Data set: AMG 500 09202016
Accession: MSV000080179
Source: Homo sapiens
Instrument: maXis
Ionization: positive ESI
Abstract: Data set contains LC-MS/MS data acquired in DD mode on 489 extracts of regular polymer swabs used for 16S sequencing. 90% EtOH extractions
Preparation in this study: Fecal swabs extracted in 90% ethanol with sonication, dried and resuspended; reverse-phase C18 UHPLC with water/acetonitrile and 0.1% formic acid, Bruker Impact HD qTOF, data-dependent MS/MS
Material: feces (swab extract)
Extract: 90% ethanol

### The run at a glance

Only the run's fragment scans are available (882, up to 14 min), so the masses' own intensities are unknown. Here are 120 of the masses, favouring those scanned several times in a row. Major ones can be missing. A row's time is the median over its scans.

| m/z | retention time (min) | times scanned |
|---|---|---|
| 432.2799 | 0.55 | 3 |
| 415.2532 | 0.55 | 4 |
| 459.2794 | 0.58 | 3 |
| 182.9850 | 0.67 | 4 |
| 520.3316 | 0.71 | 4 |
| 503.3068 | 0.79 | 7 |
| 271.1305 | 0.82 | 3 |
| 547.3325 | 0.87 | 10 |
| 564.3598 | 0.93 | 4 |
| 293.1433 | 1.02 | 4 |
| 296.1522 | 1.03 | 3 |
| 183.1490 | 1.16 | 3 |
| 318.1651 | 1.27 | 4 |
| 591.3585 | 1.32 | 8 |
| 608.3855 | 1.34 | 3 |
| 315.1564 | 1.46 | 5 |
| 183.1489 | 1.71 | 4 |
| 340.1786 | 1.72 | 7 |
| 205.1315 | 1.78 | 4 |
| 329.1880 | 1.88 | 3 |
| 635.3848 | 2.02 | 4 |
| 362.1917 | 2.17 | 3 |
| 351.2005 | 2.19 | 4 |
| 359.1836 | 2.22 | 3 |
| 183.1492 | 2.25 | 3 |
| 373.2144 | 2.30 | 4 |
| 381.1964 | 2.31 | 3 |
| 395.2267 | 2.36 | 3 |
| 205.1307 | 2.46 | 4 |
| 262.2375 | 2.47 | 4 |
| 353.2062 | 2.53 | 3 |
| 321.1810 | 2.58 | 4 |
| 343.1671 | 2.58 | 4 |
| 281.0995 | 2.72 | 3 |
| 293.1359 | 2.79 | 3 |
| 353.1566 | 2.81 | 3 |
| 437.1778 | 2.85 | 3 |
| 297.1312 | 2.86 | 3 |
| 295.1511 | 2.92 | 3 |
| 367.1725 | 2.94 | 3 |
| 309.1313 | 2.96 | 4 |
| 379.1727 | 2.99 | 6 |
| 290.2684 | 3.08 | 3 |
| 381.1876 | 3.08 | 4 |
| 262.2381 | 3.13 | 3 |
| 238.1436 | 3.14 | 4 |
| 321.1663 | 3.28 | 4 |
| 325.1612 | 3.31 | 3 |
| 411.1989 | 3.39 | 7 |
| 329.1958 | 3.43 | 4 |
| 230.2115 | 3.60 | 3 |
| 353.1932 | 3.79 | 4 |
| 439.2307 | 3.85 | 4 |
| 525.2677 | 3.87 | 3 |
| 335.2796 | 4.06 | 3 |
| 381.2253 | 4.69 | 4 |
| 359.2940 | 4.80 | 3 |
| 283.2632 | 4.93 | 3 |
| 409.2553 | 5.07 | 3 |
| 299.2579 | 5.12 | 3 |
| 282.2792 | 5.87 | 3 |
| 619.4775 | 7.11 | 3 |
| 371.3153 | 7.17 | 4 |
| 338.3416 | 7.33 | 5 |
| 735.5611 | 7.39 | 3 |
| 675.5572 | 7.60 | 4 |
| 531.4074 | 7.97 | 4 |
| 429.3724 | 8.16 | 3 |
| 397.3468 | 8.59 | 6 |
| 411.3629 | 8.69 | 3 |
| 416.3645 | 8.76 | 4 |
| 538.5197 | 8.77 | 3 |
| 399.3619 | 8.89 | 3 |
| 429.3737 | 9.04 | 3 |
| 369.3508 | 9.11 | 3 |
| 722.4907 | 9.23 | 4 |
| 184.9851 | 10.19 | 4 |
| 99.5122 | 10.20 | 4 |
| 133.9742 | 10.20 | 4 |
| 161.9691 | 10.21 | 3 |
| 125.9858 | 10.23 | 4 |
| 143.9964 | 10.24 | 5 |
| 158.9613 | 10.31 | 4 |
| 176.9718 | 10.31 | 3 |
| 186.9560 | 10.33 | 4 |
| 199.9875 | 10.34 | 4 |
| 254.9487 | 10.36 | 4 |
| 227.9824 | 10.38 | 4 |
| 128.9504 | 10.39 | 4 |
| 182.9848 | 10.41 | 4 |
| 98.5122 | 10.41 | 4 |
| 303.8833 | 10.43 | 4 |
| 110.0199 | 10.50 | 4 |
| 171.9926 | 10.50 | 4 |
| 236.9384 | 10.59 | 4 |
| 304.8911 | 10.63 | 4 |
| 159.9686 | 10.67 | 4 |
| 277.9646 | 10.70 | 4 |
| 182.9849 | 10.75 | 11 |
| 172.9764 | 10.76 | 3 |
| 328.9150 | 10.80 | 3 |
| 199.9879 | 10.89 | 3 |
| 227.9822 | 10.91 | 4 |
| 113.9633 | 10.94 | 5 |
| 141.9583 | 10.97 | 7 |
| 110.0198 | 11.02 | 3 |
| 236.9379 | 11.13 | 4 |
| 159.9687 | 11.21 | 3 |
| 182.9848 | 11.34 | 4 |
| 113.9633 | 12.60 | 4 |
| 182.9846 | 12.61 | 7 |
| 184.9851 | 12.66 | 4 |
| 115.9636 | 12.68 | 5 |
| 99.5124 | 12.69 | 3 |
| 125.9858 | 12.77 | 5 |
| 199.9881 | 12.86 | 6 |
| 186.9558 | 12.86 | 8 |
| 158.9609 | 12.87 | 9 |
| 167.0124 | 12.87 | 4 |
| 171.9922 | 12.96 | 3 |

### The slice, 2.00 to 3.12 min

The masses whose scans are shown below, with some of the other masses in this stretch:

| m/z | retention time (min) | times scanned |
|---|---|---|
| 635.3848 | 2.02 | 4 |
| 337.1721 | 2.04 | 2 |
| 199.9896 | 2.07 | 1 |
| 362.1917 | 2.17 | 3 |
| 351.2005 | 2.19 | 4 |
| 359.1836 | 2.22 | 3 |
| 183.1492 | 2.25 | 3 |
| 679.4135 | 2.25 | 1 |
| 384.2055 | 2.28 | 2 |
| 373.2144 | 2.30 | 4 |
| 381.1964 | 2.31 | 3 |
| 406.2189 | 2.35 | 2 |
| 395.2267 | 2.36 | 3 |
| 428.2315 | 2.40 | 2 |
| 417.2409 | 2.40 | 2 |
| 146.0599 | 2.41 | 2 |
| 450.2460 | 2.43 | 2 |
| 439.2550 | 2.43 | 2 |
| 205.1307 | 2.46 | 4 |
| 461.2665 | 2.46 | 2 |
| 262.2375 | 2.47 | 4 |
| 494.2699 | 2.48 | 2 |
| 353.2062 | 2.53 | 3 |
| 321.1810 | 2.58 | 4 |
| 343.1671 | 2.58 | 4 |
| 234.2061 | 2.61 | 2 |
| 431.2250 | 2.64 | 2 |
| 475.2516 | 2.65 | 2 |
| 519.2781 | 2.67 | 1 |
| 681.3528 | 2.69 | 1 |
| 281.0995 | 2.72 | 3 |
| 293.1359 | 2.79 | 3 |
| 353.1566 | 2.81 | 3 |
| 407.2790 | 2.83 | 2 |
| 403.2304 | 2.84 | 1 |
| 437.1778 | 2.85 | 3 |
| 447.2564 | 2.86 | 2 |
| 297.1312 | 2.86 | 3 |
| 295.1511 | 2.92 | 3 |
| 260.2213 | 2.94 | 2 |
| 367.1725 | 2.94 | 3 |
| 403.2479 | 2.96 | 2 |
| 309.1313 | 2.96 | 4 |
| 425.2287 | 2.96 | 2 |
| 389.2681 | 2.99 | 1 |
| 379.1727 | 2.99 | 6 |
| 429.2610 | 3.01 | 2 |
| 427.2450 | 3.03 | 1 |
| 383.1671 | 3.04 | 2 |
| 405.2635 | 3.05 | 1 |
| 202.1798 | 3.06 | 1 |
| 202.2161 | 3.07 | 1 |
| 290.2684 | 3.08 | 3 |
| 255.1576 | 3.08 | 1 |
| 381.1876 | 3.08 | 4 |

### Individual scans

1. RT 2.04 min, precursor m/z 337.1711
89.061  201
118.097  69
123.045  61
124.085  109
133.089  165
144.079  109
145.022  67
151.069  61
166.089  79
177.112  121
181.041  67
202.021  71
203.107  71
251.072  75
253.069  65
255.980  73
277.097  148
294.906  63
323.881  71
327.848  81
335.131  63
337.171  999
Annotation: Fragments with one fitting formula: 118.097 C4H12N3O+. Formula: undetermined. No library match.

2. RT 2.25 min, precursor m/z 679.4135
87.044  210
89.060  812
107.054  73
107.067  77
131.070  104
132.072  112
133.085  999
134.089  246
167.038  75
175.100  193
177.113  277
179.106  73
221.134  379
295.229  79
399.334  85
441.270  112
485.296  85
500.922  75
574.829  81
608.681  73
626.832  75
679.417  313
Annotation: [M+H]+ of C30H62O16, probably HO-PEG15-OH, OCCOCCOCCOCCOCCOCCOCCOCCOCCOCCOCCOCCOCCOCCOCCO. This scan alone may not settle the call.
Peaks:
- 87.044: C4H7O2+
- 89.060: C4H9O2+ from *CCOCCO
- 131.070: C6H11O3+
- 133.085: C6H13O3+ from *CCOCCOCCO
- 177.113: C8H17O4+ from *CCOCCOCCOCCO
- 179.106: C11H15O2+
- 441.270: C20H41O10+ from *CCOCCOCCOCCOCCOCCOCCOCCOCCOCCO
- 485.296: C22H45O11+ from *CCOCCOCCOCCOCCOCCOCCOCCOCCOCCOCCO
- 679.417: C30H63O16+ (precursor)
Candidates for C30H62O16 [M+H]+, with the chance of each:
- 77% HO-PEG15-OH, OCCOCCOCCOCCOCCOCCOCCOCCOCCOCCOCCOCCOCCOCCOCCO
- 23% something else

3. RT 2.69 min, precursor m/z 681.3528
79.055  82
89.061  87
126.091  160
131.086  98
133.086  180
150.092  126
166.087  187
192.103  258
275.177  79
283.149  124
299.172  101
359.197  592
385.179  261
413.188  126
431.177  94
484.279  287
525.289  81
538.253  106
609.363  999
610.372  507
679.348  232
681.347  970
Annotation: Fragments with one fitting formula: 133.086 C6H13O3+, 126.091 C7H12NO+. Possible markers: 133.086 (polyethylene glycol unit). Formula: undetermined. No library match.

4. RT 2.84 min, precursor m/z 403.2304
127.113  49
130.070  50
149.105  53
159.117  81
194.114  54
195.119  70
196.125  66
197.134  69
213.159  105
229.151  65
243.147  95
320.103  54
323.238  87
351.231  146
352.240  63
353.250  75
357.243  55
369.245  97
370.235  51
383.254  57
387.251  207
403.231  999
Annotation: Fragments with one fitting formula: 159.117 C12H15+. Formula: undetermined. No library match.

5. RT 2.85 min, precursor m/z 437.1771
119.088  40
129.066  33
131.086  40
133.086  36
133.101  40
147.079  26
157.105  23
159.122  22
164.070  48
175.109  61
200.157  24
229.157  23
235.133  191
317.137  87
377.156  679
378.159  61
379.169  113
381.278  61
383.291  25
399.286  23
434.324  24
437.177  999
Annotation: Composition C20H30NaO9+; not identified further. This scan alone may not settle the call.
Peaks:
- 131.086: C10H11+
- 133.086: C6H13O3+
- 133.101: C10H13+
- 175.109: C10H16NaO+
- 235.133: C14H19O3+
- 317.137: C18H21O5+
- 377.156: C18H26NaO7+ (loss of C2H4O2)
- 437.177: C20H30NaO9+ (precursor)

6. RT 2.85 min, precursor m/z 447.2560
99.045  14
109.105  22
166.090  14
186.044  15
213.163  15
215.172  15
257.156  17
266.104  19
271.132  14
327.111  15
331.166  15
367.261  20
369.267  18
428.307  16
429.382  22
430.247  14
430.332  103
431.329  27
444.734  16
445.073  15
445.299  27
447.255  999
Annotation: Formula: undetermined. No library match.

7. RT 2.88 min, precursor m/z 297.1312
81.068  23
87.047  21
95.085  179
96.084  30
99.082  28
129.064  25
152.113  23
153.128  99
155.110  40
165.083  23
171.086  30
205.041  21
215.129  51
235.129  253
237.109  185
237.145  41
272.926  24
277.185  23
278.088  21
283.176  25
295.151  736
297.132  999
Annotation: C13H22NaO6+; most likely C13H22O6 as [M+Na]+. No structure assigned.

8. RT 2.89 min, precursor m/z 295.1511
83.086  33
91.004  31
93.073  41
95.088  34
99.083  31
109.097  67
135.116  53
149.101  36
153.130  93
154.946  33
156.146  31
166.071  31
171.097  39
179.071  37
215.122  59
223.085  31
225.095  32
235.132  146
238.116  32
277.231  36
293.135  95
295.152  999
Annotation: Best ion formula, uncertain: C14H24NaO5+.

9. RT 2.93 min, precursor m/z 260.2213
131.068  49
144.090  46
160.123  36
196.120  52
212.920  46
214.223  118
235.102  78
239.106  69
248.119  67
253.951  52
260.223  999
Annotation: Best ion formula, uncertain: C14H30NO3+. This scan alone may not settle the call.

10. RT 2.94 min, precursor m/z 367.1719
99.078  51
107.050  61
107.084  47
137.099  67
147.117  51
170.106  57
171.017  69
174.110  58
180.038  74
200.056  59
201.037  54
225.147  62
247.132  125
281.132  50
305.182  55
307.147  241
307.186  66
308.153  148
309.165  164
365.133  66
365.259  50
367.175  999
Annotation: Fragments with one fitting formula: 147.117 C11H15+. Formula: undetermined. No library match.

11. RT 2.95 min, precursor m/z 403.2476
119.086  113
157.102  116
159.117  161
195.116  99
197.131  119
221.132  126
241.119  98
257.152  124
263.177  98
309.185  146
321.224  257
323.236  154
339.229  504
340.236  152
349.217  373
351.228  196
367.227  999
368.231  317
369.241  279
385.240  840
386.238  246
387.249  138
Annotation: [M+H]+ of C24H34O5; probably Dehydrocholic acid, CC(CCC(=O)O)C1CCC2C3C(=O)CC4CC(=O)CCC4(C)C3CC(=O)C12C or a near isomer.

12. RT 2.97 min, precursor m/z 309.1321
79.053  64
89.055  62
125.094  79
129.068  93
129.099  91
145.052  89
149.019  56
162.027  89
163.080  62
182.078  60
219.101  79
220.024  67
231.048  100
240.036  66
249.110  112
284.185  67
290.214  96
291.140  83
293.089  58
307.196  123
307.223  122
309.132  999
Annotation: Neutral losses: C2H4O2 to 249.110, C6H12O6 to 129.068. Formula: undetermined. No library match.

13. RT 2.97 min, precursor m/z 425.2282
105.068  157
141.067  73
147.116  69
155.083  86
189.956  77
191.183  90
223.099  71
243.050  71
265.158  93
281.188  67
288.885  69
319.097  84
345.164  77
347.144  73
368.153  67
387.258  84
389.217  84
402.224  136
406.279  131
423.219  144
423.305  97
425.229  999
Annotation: Elutes with scan 11, and together they fit one molecule, C24H34O5, as [M+H]+ there and [M+Na]+ here. That would make the ion C24H34NaO5+.

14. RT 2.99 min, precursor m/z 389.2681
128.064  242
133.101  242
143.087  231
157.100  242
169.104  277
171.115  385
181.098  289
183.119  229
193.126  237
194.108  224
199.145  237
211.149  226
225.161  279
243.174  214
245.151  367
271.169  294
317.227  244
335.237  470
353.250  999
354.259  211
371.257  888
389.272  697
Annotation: Neutral losses: H2O to 371.257, 3 H2O to 335.237. Fragments with one fitting formula: 157.100 C12H13+, 133.101 C10H13+. Formula: undetermined. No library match.

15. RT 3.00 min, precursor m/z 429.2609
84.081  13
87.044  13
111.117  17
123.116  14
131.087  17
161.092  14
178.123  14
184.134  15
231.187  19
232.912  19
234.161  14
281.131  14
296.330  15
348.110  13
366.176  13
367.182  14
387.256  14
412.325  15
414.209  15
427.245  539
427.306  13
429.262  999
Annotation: Composition C24H38NaO5+; not identified further. This ion alone may not settle the call.

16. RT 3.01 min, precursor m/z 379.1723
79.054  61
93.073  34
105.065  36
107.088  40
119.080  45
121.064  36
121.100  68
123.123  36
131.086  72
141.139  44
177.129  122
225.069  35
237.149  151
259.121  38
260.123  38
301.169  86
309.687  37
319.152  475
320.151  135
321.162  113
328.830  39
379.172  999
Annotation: Best ion formula, uncertain: C18H28NaO7+.
Peaks:
- 79.054: C6H7+
- 121.064: C8H9O+
- 131.086: C10H11+
- 237.149: C14H21O3+
- 319.152: C16H24NaO5+ (loss of C2H4O2)
- 379.172: C18H28NaO7+ (precursor)

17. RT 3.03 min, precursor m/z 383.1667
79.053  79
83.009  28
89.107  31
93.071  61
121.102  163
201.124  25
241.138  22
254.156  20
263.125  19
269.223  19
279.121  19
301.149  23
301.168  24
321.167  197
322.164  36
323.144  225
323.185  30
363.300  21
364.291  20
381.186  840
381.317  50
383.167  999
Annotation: Composition C17H28NaO8+; not identified further. This scan alone may not settle the call.

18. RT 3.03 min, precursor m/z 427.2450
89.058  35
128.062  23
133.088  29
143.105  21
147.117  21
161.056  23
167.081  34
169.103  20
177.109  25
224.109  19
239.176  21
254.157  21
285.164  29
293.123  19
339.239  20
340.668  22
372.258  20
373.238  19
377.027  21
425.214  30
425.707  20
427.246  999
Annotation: Best ion formula, uncertain: C24H36NaO5+. This ion alone may not settle the call.

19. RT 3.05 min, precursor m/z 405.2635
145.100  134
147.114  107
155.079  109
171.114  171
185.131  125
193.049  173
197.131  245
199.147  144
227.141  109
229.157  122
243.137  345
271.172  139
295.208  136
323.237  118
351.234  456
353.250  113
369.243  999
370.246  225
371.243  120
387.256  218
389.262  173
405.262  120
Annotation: C24H37O5+; most likely C24H36O5 as [M+H]+. No structure assigned.

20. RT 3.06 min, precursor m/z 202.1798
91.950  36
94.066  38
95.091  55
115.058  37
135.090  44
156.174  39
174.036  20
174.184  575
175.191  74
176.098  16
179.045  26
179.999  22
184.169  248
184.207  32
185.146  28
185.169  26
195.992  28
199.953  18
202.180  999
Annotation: C11H24NO2+; most likely C11H23NO2 as [M+H]+. No structure assigned. This scan alone may not settle the call.
Peaks:
- 156.174: C10H22N+ (loss of CH2O2)
- 174.184: C10H24NO+ (loss of CO)
- 184.169: C11H22NO+ (loss of H2O)
- 202.180: C11H24NO2+ (precursor)

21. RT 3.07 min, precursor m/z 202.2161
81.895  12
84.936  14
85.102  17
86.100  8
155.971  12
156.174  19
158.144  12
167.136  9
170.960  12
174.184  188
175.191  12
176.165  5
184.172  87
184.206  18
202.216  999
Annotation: Best ion formula, uncertain: C12H28NO+. This scan alone may not settle the call.
Peaks:
- 85.102: C6H13+
- 156.174: C10H22N+ (loss of C2H6O)
- 174.184: C10H24NO+ (loss of C2H4)
- 184.206: C12H26N+ (loss of H2O)
- 202.216: C12H28NO+ (precursor)

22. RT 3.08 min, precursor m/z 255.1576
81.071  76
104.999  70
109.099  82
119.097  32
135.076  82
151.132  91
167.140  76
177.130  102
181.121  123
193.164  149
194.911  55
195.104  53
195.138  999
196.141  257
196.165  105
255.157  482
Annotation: Best ion formula, uncertain: C14H23O4+. This scan alone may not settle the call.
Peaks:
- 81.071: C6H9+
- 195.138: C12H19O2+ (loss of C2H4O2)
- 255.157: C14H23O4+ (precursor)

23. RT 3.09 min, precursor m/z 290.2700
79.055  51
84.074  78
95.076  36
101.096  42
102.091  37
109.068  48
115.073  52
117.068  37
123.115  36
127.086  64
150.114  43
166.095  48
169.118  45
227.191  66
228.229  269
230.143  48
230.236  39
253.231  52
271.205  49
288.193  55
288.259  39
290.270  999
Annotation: Composition C16H36NO3+; not identified further. This scan alone may not settle the call.

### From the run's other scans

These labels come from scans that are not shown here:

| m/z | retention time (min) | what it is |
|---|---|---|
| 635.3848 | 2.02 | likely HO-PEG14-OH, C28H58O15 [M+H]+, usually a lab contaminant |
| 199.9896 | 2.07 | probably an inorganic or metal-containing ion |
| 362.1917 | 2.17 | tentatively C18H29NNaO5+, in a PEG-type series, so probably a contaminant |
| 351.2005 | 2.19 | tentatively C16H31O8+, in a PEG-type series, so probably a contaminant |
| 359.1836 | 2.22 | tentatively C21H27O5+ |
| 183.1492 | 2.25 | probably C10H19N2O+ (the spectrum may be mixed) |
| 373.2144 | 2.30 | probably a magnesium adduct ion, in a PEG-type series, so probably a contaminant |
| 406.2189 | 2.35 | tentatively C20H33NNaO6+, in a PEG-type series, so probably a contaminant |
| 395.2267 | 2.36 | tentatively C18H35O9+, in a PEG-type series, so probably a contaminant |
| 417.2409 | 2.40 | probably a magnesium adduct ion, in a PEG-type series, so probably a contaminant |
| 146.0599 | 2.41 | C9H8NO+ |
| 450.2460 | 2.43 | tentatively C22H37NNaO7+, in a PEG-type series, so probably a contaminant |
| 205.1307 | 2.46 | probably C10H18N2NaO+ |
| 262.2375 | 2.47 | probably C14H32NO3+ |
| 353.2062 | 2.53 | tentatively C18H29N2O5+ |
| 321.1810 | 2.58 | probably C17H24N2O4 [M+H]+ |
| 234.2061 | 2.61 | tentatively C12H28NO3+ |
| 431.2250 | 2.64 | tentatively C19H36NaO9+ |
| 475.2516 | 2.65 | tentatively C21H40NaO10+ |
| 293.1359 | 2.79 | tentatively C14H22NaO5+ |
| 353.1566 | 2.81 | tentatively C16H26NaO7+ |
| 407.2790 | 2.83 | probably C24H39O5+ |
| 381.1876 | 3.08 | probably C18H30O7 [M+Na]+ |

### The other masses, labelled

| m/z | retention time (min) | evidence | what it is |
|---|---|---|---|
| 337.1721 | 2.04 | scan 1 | unknown |
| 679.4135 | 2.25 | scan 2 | likely HO-PEG15-OH, C30H62O16 [M+H]+, usually a lab contaminant |
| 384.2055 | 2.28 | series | likely a PEG-type polymer or detergent, in a series 44.026 Da apart in neutral mass |
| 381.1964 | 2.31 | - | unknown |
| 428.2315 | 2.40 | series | likely a PEG-type polymer or detergent, in a series 44.026 Da apart in neutral mass |
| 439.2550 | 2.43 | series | likely a PEG-type polymer or detergent, in a series 44.026 Da apart in neutral mass |
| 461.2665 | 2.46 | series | likely a PEG-type polymer or detergent, in a series 44.026 Da apart in neutral mass |
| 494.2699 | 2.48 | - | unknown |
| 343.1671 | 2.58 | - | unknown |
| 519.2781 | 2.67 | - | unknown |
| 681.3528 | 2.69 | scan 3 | unknown |
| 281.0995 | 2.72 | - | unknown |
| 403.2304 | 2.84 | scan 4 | unknown |
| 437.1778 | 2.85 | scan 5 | probably C20H30NaO9+ |
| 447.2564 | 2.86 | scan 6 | unknown |
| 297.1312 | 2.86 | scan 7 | probably C13H22O6 [M+Na]+ |
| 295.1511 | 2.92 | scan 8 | tentatively C14H24NaO5+ |
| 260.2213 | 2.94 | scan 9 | tentatively C14H30NO3+ |
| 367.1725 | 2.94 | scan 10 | unknown |
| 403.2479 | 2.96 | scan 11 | likely Dehydrocholic acid or an isomer, C24H34O5 [M+H]+ |
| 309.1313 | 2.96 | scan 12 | unknown |
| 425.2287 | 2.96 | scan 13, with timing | probably [M+Na]+ of the molecule that gives 403.2479 (likely Dehydrocholic acid or an isomer) |
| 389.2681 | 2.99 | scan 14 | unknown |
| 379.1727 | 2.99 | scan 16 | tentatively C18H28NaO7+ |
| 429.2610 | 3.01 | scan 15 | probably C24H38NaO5+ |
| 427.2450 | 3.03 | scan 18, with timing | probably [M+Na]+ of the molecule that gives 405.2635 (C24H36O5) |
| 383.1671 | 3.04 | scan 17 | probably C17H28NaO8+ |
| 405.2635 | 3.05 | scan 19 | probably C24H36O5 [M+H]+ |
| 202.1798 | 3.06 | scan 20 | probably C11H23NO2 [M+H]+ |
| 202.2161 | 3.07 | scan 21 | tentatively C12H28NO+ |
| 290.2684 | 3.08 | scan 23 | probably C16H36NO3+ |
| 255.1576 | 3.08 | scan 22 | tentatively C14H23O4+ |

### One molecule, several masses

- At 2.96 min, 2 masses probably come from one molecule, likely Dehydrocholic acid or an isomer (C24H34O5): 403.2479 [M+H]+ and 425.2287 [M+Na]+.
- At 3.05 min, 2 masses probably come from one molecule, C24H36O5: 405.2635 [M+H]+ and 427.2450 [M+Na]+.